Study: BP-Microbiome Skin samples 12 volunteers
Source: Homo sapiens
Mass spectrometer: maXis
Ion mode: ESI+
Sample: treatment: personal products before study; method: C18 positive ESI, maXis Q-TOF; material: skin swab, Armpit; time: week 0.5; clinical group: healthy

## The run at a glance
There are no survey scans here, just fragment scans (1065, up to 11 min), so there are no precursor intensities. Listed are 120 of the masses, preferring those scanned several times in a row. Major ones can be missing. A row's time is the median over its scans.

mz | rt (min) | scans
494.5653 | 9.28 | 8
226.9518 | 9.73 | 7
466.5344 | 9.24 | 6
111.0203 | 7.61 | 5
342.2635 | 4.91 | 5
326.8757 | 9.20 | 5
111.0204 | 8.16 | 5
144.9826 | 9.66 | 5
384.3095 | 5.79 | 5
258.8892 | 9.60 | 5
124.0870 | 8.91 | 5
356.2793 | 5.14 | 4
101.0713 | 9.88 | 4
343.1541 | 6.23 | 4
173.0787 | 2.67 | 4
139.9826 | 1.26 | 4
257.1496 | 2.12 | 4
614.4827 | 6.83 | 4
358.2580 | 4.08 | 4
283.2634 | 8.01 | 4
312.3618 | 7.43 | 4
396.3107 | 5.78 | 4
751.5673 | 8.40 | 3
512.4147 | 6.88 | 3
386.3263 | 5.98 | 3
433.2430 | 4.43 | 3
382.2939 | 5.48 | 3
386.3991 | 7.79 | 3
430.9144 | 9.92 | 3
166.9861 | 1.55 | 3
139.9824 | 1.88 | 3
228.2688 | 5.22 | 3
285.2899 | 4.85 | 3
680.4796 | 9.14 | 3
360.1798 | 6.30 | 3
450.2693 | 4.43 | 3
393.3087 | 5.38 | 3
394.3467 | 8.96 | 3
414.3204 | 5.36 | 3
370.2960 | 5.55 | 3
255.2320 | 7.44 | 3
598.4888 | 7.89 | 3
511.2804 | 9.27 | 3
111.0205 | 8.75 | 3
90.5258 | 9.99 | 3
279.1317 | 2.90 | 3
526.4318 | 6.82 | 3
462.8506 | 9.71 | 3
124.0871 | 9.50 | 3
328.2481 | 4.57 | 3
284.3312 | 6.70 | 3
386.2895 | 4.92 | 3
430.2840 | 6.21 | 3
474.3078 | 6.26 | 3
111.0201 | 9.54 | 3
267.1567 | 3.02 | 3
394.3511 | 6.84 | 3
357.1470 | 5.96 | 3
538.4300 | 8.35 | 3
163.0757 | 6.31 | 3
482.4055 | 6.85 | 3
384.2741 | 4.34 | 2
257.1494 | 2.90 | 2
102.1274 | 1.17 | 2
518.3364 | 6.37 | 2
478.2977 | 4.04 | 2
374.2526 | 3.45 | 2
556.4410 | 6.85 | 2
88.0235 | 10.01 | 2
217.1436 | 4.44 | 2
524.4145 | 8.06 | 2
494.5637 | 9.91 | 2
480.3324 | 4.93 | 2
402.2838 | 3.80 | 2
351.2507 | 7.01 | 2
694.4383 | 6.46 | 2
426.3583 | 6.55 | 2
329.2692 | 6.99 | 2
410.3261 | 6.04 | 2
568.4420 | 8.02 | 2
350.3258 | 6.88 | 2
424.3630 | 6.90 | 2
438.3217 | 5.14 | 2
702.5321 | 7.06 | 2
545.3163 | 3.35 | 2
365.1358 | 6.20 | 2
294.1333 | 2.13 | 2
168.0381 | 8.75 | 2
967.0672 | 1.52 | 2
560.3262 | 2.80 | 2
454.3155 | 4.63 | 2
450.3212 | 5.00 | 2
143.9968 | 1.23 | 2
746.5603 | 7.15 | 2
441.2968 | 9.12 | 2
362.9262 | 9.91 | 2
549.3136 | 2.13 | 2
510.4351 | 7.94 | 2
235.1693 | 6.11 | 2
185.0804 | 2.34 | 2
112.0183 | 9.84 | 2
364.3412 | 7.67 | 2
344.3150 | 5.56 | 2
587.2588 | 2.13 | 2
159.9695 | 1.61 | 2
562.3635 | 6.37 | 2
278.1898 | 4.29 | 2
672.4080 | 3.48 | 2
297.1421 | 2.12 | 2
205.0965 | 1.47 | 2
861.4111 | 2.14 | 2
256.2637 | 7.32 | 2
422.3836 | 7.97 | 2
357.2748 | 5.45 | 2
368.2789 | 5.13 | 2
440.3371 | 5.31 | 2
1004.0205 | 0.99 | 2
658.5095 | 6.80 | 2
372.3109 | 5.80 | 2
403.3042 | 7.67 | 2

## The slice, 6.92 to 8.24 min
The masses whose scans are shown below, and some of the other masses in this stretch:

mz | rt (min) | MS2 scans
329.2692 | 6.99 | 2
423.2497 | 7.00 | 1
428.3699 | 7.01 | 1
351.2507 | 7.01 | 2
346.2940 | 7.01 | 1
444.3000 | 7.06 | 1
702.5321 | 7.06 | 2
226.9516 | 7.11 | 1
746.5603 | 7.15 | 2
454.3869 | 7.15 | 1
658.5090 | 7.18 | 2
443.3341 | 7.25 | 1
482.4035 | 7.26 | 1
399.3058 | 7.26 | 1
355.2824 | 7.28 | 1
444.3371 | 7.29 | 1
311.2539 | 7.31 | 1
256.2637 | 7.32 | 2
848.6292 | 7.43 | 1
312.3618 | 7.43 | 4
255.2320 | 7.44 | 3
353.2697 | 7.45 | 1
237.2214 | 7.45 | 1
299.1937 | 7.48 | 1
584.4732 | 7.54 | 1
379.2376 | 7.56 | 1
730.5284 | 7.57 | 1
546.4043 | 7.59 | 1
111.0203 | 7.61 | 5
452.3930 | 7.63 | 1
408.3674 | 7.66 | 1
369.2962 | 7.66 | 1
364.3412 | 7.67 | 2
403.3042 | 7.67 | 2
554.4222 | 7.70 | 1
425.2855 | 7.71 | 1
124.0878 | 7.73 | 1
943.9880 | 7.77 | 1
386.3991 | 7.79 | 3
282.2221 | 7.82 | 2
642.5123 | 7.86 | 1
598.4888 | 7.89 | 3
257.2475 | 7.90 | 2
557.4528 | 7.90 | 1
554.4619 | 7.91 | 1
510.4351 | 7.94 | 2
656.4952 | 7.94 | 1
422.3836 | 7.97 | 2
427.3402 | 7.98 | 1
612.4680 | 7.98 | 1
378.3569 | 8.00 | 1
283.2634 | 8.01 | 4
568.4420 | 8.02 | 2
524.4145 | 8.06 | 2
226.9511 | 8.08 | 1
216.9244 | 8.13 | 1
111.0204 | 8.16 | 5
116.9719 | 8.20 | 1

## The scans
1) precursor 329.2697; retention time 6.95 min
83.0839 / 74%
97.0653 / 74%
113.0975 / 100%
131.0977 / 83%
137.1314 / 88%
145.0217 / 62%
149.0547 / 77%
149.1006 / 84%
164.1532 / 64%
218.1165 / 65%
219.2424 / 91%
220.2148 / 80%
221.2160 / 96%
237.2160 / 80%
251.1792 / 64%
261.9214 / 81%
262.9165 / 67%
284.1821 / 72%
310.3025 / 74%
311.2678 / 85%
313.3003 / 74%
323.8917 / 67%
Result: Ion formula C19H37O4+; adduct and structure open. A better scan would help confirm this. Some main peaks are unassigned, so the spectrum may be mixed.

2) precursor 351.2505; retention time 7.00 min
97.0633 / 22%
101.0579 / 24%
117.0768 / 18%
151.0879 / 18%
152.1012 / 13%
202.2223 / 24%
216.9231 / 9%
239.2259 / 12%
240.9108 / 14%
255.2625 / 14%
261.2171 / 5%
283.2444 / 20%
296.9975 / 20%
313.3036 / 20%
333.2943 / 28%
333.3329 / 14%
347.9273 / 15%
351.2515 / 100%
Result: Ion formula probably C19H36NaO4+. This ion alone may not settle the call. Some main peaks are unassigned, so the spectrum may be mixed.

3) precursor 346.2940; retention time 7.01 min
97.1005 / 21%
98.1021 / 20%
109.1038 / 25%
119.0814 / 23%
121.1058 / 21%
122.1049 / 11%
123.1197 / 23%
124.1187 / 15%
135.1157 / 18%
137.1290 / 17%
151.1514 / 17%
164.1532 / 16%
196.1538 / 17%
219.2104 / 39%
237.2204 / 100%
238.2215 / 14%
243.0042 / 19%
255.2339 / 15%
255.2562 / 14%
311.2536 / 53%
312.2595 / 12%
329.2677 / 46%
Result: A weak lead: MG 16:1, C19H36O4, [M+NH4]+.

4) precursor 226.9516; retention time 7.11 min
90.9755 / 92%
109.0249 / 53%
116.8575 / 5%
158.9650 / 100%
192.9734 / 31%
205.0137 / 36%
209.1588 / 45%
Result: Reads as salt cluster ion. Estimated probability 0.80.

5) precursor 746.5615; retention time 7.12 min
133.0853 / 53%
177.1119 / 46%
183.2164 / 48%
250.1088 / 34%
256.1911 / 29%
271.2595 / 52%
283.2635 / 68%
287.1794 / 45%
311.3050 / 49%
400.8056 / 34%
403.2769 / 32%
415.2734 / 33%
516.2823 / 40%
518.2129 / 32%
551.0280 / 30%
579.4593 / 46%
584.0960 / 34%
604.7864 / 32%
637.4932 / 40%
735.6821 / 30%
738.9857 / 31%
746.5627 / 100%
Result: Ion formula C37H80NO13+; adduct and structure open. A better scan would help confirm this. Some main peaks are unassigned, so the spectrum may be mixed.

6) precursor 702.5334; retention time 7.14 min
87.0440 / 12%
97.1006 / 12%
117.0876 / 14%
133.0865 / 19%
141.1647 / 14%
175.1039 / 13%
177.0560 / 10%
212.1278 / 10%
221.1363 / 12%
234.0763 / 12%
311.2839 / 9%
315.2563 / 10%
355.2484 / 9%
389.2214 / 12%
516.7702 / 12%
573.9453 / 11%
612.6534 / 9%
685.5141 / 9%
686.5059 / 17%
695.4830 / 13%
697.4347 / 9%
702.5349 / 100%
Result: Ion formula probably C35H76NO12+. A better scan would help confirm this. Estimated probability 0.72.
Fragment ions: m/z 87.0440 C4H7O2+; m/z 97.1006 C7H13+; m/z 133.0865 C6H13O3+; m/z 141.1647 C10H21+; m/z 177.0560 C10H9O3+; m/z 212.1278 C11H18NO3+; m/z 221.1363 C10H21O5+; m/z 234.0763 C12H12NO4+; m/z 355.2484 C20H35O5+; m/z 685.5141 C35H73O12+ loss of NH3; m/z 686.5059 C34H72NO12+ loss of CH4; m/z 702.5349 C35H76NO12+ precursor

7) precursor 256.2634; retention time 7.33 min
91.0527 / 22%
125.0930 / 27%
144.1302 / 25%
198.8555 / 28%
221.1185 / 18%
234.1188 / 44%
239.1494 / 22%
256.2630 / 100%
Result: Ion formula probably C16H34NO+. A better scan would help confirm this. Some main peaks are unassigned, so the spectrum may be mixed.

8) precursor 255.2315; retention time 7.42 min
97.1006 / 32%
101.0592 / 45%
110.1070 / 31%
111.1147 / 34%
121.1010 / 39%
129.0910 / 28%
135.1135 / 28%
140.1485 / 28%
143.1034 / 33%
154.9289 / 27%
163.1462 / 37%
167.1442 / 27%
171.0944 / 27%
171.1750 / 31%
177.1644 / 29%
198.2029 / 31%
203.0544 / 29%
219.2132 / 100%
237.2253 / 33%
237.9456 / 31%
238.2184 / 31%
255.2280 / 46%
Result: Ion formula C16H31O2+; adduct and structure open. Some main peaks are unassigned, so the spectrum may be mixed.

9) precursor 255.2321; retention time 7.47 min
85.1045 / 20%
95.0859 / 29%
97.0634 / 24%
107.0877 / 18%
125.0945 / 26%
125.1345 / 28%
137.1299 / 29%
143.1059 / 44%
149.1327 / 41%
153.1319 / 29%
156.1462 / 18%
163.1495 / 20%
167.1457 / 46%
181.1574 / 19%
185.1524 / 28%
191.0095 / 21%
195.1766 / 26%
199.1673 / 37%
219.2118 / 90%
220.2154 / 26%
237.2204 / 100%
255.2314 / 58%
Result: Ion formula C16H31O2+; adduct and structure open.

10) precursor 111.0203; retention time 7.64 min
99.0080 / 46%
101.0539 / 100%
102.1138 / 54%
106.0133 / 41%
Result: Ion formula probably C2H8O3P+. Some main peaks are unassigned, so the spectrum may be mixed.

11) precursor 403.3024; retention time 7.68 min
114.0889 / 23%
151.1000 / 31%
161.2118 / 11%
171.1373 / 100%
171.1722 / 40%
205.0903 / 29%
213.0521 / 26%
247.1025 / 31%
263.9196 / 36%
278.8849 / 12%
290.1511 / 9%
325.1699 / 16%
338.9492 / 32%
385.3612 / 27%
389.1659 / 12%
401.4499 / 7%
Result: Ion formula probably C22H43O6+. A better scan would help confirm this. Some main peaks are unassigned, so the spectrum may be mixed.

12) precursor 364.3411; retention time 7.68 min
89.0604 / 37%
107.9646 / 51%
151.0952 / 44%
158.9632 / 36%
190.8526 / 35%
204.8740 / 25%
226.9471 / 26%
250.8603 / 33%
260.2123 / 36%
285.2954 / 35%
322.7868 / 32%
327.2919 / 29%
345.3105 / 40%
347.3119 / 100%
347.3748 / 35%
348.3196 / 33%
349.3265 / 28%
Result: Ion formula probably C20H46NO4+. A better scan would help confirm this. Some main peaks are unassigned, so the spectrum may be mixed.

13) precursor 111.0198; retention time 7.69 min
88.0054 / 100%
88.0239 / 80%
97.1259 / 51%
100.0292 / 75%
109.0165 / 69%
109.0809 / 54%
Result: Ion formula probably C2H8O3P+. A better scan would help confirm this. Some main peaks are unassigned, so the spectrum may be mixed.

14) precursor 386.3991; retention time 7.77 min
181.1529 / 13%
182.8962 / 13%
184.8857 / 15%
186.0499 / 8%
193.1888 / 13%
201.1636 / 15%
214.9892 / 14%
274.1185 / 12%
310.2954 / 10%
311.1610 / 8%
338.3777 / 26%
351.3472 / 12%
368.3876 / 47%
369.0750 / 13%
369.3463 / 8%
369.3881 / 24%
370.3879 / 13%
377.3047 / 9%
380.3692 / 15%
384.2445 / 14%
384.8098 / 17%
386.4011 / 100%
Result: Ion formula probably C24H52NO2+.

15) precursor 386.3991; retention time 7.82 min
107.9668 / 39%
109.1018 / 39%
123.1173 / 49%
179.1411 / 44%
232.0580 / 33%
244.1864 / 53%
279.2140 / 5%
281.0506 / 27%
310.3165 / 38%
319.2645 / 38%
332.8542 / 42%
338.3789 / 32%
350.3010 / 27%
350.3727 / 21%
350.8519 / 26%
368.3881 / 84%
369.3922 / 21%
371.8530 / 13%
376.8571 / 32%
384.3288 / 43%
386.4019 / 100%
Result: Ion formula probably C24H52NO2+. Some main peaks are unassigned, so the spectrum may be mixed.

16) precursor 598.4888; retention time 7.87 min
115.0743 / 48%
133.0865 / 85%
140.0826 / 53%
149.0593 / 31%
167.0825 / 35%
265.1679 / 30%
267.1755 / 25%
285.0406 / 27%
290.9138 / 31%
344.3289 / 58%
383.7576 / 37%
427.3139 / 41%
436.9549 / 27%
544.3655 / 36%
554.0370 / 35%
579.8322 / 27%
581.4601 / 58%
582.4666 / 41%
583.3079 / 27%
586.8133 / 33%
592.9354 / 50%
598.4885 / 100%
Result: Ion formula probably C31H68NO9+. A better scan would help confirm this.

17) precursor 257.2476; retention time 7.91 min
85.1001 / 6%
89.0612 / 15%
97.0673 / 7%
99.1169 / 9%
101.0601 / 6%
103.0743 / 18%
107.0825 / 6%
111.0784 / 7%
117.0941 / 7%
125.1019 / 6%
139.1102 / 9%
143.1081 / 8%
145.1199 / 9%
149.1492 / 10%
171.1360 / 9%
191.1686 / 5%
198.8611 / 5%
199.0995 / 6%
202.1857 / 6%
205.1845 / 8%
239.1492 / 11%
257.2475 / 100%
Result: Likely formula C16H32O2 ([M+H]+, ion C16H33O2+).

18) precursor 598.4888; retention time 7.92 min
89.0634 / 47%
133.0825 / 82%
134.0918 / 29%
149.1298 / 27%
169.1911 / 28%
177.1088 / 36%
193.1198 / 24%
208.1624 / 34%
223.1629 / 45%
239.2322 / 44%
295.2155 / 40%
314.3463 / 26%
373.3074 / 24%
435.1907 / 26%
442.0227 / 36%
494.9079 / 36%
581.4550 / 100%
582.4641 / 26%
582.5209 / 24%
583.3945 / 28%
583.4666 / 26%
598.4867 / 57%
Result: Ion formula probably C31H68NO9+. A better scan would help confirm this. Some main peaks are unassigned, so the spectrum may be mixed.

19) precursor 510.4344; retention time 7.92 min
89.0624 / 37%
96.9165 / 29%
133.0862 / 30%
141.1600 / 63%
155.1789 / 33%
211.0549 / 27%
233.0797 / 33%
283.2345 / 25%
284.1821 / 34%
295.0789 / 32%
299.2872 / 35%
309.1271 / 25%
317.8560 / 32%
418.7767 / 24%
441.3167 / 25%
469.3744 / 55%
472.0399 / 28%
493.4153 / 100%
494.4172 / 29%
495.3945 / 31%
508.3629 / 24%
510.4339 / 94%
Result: Ion formula C27H60NO7+; adduct and structure open. A better scan would help confirm this. Some main peaks are unassigned, so the spectrum may be mixed.

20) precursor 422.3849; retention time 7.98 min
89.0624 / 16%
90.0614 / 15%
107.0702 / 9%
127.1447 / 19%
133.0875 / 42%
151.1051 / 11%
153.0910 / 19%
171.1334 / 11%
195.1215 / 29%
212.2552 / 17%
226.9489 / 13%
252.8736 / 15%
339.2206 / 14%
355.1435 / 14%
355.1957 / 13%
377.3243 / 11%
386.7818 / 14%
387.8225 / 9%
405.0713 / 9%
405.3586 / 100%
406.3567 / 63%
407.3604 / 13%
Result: Ion formula probably C23H52NO5+.

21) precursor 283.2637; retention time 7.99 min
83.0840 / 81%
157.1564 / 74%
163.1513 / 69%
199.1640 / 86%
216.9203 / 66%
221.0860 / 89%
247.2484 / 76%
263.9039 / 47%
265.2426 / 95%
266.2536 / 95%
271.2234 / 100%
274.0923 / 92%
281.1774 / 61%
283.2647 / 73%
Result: Ion formula C18H35O2+; adduct and structure open. A better scan would help confirm this. Some main peaks are unassigned, so the spectrum may be mixed.

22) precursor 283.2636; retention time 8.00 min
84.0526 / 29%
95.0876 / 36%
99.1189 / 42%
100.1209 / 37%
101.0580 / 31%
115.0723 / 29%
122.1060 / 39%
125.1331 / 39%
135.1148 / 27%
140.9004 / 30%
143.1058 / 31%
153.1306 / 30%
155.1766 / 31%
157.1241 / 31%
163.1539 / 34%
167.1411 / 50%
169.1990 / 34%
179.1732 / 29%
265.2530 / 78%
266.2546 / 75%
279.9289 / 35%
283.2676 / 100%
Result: Neutral losses: H2O to 265.2530. Fragments with one fitting formula: 125.1331 C9H17+. Formula: undetermined. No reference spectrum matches.

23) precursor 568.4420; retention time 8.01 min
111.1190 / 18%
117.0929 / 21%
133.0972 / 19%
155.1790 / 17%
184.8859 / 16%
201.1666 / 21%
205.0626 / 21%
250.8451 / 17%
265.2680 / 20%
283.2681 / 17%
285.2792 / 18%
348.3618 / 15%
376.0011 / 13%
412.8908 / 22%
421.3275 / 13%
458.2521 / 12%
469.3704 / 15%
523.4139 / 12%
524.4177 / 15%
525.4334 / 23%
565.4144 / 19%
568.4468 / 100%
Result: Neutral losses: HNCO to 525.4334. Fragments with one fitting formula: 155.1790 C11H23+. Formula: undetermined. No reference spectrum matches.

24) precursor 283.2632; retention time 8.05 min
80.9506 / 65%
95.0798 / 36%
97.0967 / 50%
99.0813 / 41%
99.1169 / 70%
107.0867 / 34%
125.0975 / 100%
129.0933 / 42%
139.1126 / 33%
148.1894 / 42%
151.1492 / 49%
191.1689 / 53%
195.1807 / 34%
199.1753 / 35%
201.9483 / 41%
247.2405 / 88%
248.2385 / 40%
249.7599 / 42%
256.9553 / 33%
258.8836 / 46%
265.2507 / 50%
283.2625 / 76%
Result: Ion formula C18H35O2+; adduct and structure open.

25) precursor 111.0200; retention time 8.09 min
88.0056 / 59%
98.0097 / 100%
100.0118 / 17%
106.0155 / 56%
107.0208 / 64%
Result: Ion formula probably C2H8O3P+. A better scan would help confirm this. Some main peaks are unassigned, so the spectrum may be mixed.

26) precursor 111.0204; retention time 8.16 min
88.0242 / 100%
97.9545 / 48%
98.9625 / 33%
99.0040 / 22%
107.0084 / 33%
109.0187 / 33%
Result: Ion formula probably C2H8O3P+. Some main peaks are unassigned, so the spectrum may be mixed.

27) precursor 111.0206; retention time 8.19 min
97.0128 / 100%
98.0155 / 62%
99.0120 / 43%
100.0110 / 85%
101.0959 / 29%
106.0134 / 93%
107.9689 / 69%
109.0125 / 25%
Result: Ion formula probably C2H8O3P+. A better scan would help confirm this. Some main peaks are unassigned, so the spectrum may be mixed.

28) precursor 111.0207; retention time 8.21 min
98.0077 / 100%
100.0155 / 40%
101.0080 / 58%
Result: Ion formula probably C2H8O3P+. A better scan would help confirm this. Some main peaks are unassigned, so the spectrum may be mixed.

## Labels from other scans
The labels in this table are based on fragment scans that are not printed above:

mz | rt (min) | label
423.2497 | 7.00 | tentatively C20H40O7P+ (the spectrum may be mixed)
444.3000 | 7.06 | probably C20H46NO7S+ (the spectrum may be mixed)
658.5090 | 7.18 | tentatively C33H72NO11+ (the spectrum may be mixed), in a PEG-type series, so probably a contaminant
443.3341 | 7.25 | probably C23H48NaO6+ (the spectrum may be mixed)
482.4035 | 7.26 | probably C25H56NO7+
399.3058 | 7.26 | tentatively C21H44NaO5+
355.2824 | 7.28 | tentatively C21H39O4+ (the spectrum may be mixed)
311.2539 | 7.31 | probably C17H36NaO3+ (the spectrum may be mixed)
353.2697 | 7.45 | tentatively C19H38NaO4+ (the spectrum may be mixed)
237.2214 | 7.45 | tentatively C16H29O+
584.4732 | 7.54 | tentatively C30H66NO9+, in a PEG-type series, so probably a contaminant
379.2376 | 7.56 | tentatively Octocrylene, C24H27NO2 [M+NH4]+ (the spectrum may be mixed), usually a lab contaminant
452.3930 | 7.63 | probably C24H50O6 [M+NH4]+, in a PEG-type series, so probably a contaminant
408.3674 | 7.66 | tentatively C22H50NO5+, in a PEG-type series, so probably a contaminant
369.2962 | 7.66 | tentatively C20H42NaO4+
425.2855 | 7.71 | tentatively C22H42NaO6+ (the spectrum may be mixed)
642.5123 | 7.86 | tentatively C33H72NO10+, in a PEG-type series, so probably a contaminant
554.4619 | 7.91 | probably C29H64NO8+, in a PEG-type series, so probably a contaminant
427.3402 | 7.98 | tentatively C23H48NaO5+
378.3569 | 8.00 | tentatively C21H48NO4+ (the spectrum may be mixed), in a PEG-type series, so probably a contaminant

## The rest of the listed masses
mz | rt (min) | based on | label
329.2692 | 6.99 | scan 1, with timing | probably [M+H]+ of the molecule that gives 346.2940 (tentatively MG 16:1)
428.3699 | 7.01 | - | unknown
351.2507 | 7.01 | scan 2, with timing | probably [M+Na]+ of the molecule that gives 346.2940 (tentatively MG 16:1)
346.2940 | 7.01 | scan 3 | tentatively MG 16:1, C19H36O4 [M+NH4]+
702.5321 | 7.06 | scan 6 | tentatively C35H76NO12+, in a PEG-type series, so probably a contaminant
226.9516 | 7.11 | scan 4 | probably a salt cluster ion
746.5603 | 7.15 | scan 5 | probably C37H80NO13+ (the spectrum may be mixed), in a PEG-type series, so probably a contaminant
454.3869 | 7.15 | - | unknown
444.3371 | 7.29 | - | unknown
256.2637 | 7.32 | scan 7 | tentatively C16H34NO+ (the spectrum may be mixed)
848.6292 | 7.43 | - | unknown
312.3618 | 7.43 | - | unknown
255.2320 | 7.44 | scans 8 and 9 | probably C16H31O2+ (the spectrum may be mixed)
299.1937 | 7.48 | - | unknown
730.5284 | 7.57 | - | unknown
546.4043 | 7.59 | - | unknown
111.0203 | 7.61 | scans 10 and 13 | tentatively C2H8O3P+ (the spectrum may be mixed)
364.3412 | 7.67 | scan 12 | tentatively C20H46NO4+ (the spectrum may be mixed), in a PEG-type series, so probably a contaminant
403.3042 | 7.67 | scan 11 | tentatively C22H43O6+ (the spectrum may be mixed)
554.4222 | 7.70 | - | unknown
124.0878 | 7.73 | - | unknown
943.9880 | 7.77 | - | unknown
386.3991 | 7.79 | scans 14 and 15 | tentatively C24H52NO2+
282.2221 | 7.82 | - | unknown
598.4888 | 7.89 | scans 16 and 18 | tentatively C31H68NO9+, in a PEG-type series, so probably a contaminant
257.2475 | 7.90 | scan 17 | probably C16H32O2 [M+H]+
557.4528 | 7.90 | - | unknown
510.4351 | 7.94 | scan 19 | probably C27H60NO7+ (the spectrum may be mixed), in a PEG-type series, so probably a contaminant
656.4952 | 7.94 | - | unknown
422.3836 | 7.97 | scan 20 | tentatively C23H52NO5+, in a PEG-type series, so probably a contaminant
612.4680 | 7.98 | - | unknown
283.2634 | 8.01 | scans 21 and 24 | probably C18H35O2+ (the spectrum may be mixed)
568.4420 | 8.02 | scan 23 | unknown
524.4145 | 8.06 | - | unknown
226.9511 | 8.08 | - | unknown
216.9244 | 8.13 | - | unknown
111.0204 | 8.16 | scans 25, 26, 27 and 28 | tentatively C2H8O3P+ (the spectrum may be mixed)
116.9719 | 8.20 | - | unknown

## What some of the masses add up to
- At 7.01 min, 3 masses probably come from one molecule, tentatively MG 16:1 (C19H36O4): 346.2940 [M+NH4]+, 329.2692 [M+H]+ and 351.2507 [M+Na]+.